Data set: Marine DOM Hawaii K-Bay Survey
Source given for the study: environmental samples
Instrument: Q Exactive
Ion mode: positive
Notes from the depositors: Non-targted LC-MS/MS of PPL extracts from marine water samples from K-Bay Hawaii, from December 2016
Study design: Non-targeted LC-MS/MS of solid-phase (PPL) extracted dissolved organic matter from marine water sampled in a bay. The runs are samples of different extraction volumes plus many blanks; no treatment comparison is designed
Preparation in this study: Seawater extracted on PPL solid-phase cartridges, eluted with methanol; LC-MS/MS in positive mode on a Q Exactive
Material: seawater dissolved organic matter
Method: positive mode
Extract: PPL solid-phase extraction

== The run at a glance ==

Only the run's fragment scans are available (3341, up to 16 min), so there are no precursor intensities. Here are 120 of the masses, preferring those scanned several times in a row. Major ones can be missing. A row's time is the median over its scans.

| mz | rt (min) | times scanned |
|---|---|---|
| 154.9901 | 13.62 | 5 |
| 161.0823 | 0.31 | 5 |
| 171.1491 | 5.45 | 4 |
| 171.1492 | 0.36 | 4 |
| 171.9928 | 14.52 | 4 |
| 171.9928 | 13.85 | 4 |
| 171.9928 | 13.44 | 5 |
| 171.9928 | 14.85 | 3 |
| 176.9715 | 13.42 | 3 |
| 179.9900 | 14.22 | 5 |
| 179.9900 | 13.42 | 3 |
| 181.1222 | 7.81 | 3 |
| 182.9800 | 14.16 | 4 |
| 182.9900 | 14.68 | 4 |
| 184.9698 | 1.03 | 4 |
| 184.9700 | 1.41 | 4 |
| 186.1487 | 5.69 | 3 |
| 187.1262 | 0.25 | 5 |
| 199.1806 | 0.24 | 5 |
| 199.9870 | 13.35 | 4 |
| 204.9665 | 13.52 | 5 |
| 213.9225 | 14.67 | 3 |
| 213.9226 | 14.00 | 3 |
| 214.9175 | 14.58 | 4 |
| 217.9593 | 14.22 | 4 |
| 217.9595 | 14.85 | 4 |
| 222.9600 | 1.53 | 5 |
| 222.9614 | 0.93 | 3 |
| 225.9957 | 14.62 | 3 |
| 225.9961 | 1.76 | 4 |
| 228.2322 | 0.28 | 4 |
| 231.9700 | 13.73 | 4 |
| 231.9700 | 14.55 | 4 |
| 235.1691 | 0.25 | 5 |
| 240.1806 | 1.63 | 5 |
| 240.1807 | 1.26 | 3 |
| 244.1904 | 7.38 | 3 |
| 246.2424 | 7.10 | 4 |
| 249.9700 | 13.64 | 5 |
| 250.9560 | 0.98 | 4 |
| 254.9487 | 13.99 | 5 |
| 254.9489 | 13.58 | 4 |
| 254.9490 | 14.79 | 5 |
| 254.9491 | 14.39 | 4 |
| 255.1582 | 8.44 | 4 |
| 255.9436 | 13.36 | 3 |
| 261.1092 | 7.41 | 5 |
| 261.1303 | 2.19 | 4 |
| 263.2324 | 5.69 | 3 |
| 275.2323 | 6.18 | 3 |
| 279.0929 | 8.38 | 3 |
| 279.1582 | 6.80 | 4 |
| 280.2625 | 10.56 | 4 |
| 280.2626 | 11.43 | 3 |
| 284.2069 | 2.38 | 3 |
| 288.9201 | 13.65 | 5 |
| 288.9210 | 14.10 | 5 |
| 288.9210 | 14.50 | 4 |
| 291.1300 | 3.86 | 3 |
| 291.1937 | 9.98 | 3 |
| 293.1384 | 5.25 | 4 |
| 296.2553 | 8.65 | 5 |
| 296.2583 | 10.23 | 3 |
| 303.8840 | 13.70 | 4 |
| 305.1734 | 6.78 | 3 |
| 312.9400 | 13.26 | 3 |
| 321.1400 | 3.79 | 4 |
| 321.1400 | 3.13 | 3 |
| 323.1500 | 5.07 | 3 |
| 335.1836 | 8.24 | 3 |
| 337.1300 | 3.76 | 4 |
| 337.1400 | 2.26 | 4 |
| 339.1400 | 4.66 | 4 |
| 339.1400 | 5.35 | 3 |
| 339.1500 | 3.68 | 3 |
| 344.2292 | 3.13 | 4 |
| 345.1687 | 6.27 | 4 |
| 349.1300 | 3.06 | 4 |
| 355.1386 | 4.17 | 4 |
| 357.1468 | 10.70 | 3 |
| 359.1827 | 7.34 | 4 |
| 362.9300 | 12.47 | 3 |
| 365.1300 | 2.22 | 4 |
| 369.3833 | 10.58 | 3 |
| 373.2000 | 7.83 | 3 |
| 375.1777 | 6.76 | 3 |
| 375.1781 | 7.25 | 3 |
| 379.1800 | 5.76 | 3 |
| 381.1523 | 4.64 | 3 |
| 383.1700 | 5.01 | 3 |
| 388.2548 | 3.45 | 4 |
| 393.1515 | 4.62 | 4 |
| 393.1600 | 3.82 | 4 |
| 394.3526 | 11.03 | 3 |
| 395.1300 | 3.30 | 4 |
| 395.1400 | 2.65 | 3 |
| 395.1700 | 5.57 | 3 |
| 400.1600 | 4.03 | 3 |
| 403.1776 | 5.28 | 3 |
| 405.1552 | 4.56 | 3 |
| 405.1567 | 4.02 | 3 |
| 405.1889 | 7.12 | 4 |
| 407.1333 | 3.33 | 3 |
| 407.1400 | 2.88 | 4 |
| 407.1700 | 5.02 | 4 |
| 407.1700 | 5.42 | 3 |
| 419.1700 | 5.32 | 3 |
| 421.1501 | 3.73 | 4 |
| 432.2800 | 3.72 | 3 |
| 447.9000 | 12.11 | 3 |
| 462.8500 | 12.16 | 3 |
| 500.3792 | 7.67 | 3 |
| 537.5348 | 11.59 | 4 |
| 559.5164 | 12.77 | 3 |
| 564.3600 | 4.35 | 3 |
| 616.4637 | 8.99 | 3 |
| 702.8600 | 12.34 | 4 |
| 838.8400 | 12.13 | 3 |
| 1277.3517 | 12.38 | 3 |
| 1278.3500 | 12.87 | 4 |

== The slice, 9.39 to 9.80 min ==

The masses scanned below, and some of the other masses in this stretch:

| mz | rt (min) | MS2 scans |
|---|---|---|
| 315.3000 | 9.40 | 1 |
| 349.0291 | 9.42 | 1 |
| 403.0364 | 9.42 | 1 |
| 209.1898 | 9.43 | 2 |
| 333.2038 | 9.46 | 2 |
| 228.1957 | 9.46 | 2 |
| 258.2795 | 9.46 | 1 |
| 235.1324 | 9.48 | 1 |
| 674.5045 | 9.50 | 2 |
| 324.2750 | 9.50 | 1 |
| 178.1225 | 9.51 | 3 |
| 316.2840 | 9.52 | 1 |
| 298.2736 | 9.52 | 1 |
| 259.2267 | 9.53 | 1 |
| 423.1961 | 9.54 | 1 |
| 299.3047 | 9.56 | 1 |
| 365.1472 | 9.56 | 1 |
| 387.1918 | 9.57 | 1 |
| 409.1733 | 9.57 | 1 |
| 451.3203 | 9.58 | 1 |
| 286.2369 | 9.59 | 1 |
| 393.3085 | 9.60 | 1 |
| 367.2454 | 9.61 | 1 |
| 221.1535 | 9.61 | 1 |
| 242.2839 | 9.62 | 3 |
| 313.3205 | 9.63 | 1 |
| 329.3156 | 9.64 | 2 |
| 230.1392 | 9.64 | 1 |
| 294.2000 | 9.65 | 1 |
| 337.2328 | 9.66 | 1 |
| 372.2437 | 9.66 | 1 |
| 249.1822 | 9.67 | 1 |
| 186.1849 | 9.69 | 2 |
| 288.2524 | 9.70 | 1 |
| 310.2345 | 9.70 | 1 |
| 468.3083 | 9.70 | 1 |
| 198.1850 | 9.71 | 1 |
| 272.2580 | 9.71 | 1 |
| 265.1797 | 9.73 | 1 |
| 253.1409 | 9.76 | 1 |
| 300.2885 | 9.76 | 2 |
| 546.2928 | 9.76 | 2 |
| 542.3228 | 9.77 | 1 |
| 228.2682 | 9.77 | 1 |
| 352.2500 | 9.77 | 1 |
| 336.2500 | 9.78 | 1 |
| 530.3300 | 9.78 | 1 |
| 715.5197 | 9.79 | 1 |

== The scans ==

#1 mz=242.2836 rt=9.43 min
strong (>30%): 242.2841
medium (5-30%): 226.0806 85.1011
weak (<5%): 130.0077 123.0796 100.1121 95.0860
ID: The ion is C16H36N+.

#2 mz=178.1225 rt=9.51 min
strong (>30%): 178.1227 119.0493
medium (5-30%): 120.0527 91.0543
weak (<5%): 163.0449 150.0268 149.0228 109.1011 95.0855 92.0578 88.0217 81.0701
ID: The ion is C11H16NO+. (p = 1.00).
Peak assignments:
91.0543 C7H7+
119.0493 C8H7O+
178.1227 C11H16NO+ (precursor)
Chance of each structure for C11H16NO [M]+:
trimethyl(phenacyl)azanium, C[N+](C)(C)CC(=O)c1ccccc1 (0.51)
other (0.49)

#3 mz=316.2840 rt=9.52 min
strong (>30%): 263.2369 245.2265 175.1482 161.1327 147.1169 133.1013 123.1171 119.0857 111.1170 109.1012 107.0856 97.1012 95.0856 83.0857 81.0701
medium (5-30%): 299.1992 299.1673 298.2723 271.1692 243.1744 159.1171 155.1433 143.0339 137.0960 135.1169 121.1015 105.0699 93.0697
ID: The ion is C18H38NO3+. (p = 1.00).
Peak assignments:
81.0701 C6H9+
83.0857 C6H11+
93.0697 C7H9+
95.0856 C7H11+
97.1012 C7H13+
105.0699 C8H9+
107.0856 C8H11+
109.1012 C8H13+
111.1170 C8H15+
119.0857 C9H11+
121.1015 C9H13+
123.1171 C9H15+
133.1013 C10H13+
135.1169 C10H15+
137.0960 C9H13O+
147.1169 C11H15+
155.1433 C10H19O+
159.1171 C12H15+
161.1327 C12H17+
245.2265 C18H29+
263.2369 C18H31O+
298.2723 C18H36NO2+

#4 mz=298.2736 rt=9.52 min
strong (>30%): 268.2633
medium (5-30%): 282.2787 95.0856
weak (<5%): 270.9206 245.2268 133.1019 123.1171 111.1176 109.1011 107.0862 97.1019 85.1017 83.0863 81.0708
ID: The ion is C18H36NO2+. (p = 0.99).
Peak assignments:
95.0856 C7H11+
268.2633 C17H34NO+

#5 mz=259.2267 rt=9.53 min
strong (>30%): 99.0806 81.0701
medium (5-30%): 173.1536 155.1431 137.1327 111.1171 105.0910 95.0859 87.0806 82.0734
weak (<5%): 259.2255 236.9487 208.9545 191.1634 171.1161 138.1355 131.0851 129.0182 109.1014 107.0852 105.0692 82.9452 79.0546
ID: Ion C15H31O3+, likely [M+H]+ of C15H30O3; structure open. (p = 0.84).
Peak assignments:
79.0546 C6H7+
81.0701 C6H9+
87.0806 C5H11O+
95.0859 C7H11+
99.0806 C6H11O+
105.0910 C5H13O2+
109.1014 C8H13+
111.1171 C8H15+
137.1327 C10H17+
155.1431 C10H19O+
173.1536 C10H21O2+
191.1634 C10H23O3+
259.2255 C15H31O3+ (precursor)

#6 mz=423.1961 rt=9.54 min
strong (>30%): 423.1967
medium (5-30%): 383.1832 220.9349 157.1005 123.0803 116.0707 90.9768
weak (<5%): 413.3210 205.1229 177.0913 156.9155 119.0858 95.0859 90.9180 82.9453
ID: Small ions: 157.1005 C12H13+, 119.0858 C9H11+, 116.0707 C5H10NO2+, 95.0859 C7H11+.

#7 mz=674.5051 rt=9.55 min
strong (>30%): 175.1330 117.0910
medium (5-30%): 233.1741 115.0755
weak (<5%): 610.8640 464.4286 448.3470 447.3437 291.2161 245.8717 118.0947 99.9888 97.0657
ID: [M+NH4]+ of C33H68O12, probably PPG (11), CC(O)COC(C)COC(C)COC(C)COC(C)COC(C)COC(C)COC(C)COC(C)COC(C)COC(C)CO. (p = 0.70).
Peak assignments:
115.0755 C6H11O2+
117.0910 C6H13O2+
175.1330 C9H19O3+
233.1741 C12H25O4+
Chance of each structure for C33H68O12 [M+NH4]+:
PPG (11), CC(O)COC(C)COC(C)COC(C)COC(C)COC(C)COC(C)COC(C)COC(C)COC(C)COC(C)CO (0.70)
other (0.30)

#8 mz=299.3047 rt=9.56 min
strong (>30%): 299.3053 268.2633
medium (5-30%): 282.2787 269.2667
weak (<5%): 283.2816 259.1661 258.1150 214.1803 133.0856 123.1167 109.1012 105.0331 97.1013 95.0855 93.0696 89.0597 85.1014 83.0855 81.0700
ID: Ion C18H39N2O+, likely [M+H]+ of C18H38N2O; structure open. (p = 0.99).
Peak assignments:
95.0855 C7H11+
109.1012 C8H13+
268.2633 C17H34NO+
282.2787 C18H36NO+
299.3053 C18H39N2O+ (precursor)
Chance of each structure for C18H38N2O [M+H]+:
N-[3-(methylamino)propyl]tetradecanamide, CCCCCCCCCCCCCC(=O)NCCCNC (0.50)
other (0.50)

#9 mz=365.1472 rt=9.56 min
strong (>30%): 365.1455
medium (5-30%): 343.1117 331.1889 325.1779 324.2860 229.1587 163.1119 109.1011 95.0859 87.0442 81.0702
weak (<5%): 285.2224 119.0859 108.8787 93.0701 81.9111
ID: The ion is C19H22N2NaO4+. This ion alone may not settle the call. (p = 0.95).
Peak assignments:
81.0702 C6H9+
87.0442 C4H7O2+
93.0701 C7H9+
95.0859 C7H11+
109.1011 C8H13+
119.0859 C9H11+
163.1119 C11H15O+
229.1587 C16H21O+
365.1455 C19H22N2NaO4+ (precursor)

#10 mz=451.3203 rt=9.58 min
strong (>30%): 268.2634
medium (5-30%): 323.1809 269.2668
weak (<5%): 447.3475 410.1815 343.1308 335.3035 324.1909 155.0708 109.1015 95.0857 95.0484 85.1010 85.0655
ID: Ion C22H47N2O5S+, likely [M+H]+ of C22H46N2O5S; structure open. (p = 0.77).
Peak assignments:
268.2634 C17H34NO+
Chance of each structure for C22H46N2O5S [M+H]+:
CCCCCCCCCCCCCC(=O)NCCC[N+](C)(C)CC(O)CS(=O)(=O)[O-] (0.49)
other (0.51)

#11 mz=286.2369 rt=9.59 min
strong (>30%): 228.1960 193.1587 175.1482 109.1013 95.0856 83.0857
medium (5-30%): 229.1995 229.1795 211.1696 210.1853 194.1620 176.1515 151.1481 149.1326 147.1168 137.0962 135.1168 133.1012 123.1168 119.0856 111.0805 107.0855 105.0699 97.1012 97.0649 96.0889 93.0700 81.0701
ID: The ion is C16H32NO3+. (p = 0.99).
Peak assignments:
81.0701 C6H9+
83.0857 C6H11+
93.0700 C7H9+
95.0856 C7H11+
97.0649 C6H9O+
97.1012 C7H13+
105.0699 C8H9+
107.0855 C8H11+
109.1013 C8H13+
111.0805 C7H11O+
119.0856 C9H11+
123.1168 C9H15+
133.1012 C10H13+
135.1168 C10H15+
137.0962 C9H13O+
147.1168 C11H15+
149.1326 C11H17+
151.1481 C11H19+
175.1482 C13H19+
193.1587 C13H21O+
210.1853 C13H24NO+
211.1696 C13H23O2+
228.1960 C13H26NO2+
229.1795 C13H25O3+

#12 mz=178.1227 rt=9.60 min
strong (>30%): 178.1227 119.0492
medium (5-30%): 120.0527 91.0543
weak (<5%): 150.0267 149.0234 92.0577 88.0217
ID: The ion is C11H16NO+. (p = 1.00).
Peak assignments:
91.0543 C7H7+
119.0492 C8H7O+
178.1227 C11H16NO+ (precursor)
Chance of each structure for C11H16NO [M]+:
trimethyl(phenacyl)azanium, C[N+](C)(C)CC(=O)c1ccccc1 (0.51)
other (0.49)

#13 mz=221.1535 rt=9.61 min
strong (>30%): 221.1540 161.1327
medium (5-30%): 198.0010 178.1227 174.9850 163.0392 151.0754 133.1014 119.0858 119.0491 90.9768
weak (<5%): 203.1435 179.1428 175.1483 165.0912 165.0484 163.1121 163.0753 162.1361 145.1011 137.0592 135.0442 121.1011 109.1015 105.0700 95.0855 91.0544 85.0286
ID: The ion is C14H21O2+. (p = 0.96).
Peak assignments:
85.0286 C4H5O2+
91.0544 C7H7+
95.0855 C7H11+
105.0700 C8H9+
119.0491 C8H7O+
119.0858 C9H11+
121.1011 C9H13+
133.1014 C10H13+
135.0442 C8H7O2+
137.0592 C8H9O2+
145.1011 C11H13+
151.0754 C9H11O2+
161.1327 C12H17+
163.0753 C10H11O2+
163.1121 C11H15O+
165.0912 C10H13O2+
175.1483 C13H19+
179.1428 C12H19O+
203.1435 C14H19O+
221.1540 C14H21O2+ (precursor)

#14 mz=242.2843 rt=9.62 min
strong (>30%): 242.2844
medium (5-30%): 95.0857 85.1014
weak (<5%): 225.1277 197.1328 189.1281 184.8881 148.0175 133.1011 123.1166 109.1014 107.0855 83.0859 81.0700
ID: The ion is C16H36N+.

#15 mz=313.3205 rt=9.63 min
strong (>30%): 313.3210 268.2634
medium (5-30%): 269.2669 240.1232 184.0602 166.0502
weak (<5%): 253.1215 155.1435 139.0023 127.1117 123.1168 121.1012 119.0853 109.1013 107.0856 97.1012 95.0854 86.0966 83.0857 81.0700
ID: Ion C19H41N2O+, likely [M+H]+ of C19H40N2O; structure open. (p = 0.78).
Peak assignments:
268.2634 C17H34NO+
313.3210 C19H41N2O+ (precursor)

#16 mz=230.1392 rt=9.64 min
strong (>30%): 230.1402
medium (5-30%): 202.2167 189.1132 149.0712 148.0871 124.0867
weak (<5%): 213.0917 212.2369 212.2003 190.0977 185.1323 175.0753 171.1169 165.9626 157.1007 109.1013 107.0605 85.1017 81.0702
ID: Tentative composition C12H16N5+. (p = 0.66).
Peak assignments:
81.0702 C6H9+
85.1017 C6H13+
107.0605 C6H7N2+
109.1013 C8H13+
124.0867 C6H10N3+
148.0871 C8H10N3+
189.1132 C10H13N4+
230.1402 C12H16N5+ (precursor)

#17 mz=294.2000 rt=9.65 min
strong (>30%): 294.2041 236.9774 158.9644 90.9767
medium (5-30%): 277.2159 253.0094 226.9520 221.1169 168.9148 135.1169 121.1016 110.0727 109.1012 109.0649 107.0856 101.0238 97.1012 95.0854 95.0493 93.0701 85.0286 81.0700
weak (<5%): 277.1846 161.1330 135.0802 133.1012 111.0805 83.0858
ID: Small ions: 135.1169 C10H15+, 121.1016 C9H13+, 109.1012 C8H13+, 107.0856 C8H11+, 97.1012 C7H13+, 95.0854 C7H11+, 93.0701 C7H9+, 85.0286 C4H5O2+, 81.0700 C6H9+.

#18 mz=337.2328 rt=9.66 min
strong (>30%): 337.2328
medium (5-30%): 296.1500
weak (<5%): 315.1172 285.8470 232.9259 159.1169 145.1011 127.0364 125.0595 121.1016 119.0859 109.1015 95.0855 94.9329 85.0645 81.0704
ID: Tentative composition C18H34NaO4+. This scan alone may not settle the call. (p = 0.64).
Peak assignments:
81.0704 C6H9+
85.0645 C5H9O+
95.0855 C7H11+
109.1015 C8H13+
119.0859 C9H11+
121.1016 C9H13+
125.0595 C7H9O2+
127.0364 C4H8NaO3+
145.1011 C11H13+
159.1169 C12H15+
337.2328 C18H34NaO4+ (precursor)

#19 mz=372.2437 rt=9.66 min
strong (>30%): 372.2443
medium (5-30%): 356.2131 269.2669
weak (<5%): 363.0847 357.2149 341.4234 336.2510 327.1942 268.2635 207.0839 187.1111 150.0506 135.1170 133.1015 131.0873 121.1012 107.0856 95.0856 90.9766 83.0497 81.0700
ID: Tentative composition C25H30N3+.

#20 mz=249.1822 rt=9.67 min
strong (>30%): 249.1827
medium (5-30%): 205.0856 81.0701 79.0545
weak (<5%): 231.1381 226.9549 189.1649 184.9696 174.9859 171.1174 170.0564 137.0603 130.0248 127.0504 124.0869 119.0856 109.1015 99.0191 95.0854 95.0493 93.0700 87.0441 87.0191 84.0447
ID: Ion C14H26NaO2+, likely [M+Na]+ of C14H26O2; structure open. This ion alone may not settle the call. (p = 0.90).
Peak assignments:
79.0545 C6H7+
81.0701 C6H9+
87.0441 C4H7O2+
93.0700 C7H9+
95.0854 C7H11+
109.1015 C8H13+
119.0856 C9H11+
249.1827 C14H26NaO2+ (precursor)

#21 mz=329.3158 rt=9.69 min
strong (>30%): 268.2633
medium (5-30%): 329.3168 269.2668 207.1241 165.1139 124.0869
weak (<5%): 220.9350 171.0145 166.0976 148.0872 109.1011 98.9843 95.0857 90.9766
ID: [M+H]+ of C19H40N2O2; probably N,N-dimethyl-3-(tetradecanoylamino)propan-1-amine oxide, CCCCCCCCCCCCCC(=O)NCCC[N+](C)(C)[O-] or a near isomer. (p = 0.71).
Peak assignments:
268.2633 C17H34NO+
329.3168 C19H41N2O2+ (precursor)

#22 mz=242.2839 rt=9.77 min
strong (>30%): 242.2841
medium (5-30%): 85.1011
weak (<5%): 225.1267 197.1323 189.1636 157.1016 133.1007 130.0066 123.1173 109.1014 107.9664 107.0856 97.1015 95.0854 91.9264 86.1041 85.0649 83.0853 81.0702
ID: The ion is C16H36N+. Possibly formed in the source.

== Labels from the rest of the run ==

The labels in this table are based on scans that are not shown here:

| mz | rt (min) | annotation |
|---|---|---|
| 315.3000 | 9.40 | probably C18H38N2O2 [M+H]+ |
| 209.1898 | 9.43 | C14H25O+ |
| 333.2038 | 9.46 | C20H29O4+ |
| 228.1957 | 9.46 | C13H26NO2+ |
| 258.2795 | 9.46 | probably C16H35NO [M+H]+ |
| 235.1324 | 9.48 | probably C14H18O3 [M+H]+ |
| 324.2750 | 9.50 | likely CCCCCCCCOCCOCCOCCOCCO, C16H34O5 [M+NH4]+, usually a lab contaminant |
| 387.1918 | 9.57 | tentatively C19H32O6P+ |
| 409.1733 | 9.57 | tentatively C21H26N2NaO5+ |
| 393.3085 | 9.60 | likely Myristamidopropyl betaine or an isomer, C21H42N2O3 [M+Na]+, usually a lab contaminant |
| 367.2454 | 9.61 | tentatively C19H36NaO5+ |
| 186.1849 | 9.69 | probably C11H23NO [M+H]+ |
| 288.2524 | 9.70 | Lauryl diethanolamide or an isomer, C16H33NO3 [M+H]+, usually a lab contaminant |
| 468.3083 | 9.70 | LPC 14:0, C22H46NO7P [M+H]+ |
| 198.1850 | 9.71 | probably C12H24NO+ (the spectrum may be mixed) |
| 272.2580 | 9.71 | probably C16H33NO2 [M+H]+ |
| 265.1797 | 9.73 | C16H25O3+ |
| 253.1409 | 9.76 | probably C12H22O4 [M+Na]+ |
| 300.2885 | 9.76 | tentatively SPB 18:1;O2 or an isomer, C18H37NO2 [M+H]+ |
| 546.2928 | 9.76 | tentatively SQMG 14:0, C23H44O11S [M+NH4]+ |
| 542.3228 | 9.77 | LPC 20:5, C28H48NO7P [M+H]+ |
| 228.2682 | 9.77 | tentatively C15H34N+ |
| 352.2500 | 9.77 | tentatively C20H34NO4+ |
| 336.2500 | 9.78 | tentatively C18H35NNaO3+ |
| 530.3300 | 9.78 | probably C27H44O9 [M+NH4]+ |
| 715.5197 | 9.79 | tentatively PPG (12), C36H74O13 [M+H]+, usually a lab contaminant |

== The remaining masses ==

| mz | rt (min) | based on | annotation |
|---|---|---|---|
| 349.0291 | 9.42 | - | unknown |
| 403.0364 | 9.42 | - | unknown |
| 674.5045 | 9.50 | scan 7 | likely PPG (11), C33H68O12 [M+NH4]+, usually a lab contaminant |
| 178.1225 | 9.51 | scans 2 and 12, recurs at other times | C11H16NO+ (perhaps background, or a peak's tail) |
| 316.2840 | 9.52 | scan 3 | C18H38NO3+ |
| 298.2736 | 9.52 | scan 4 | C18H36NO2+ |
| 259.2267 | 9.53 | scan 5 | probably C15H30O3 [M+H]+ |
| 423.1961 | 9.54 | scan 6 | unknown |
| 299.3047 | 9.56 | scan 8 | probably C18H38N2O [M+H]+ |
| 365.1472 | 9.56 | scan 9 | probably C19H22N2NaO4+ |
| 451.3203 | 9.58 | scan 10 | probably C22H46N2O5S [M+H]+ |
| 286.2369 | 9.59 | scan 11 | C16H32NO3+ |
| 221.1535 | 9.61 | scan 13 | C14H21O2+ |
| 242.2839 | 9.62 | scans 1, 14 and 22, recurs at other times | probably C16H36N+ (perhaps background, or a peak's tail) |
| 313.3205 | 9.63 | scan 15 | probably C19H40N2O [M+H]+ |
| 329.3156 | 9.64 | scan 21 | likely N,N-dimethyl-3-(tetradecanoylamino)propan-1-amine oxide or an isomer, C19H40N2O2 [M+H]+, usually a lab contaminant |
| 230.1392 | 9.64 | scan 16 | tentatively C12H16N5+ |
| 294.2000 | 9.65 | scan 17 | unknown |
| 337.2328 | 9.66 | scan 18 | tentatively C18H34NaO4+ |
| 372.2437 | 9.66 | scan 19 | tentatively C25H30N3+ |
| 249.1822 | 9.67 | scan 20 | probably C14H26O2 [M+Na]+ |
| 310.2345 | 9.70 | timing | probably [M+Na]+ of the molecule that gives 288.2524 (Lauryl diethanolamide or an isomer), usually a lab contaminant |

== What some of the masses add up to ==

- At 9.70 min, 2 masses probably come from one molecule, Lauryl diethanolamide or an isomer (C16H33NO3), usually a lab contaminant: 288.2524 [M+H]+ and 310.2345 [M+Na]+.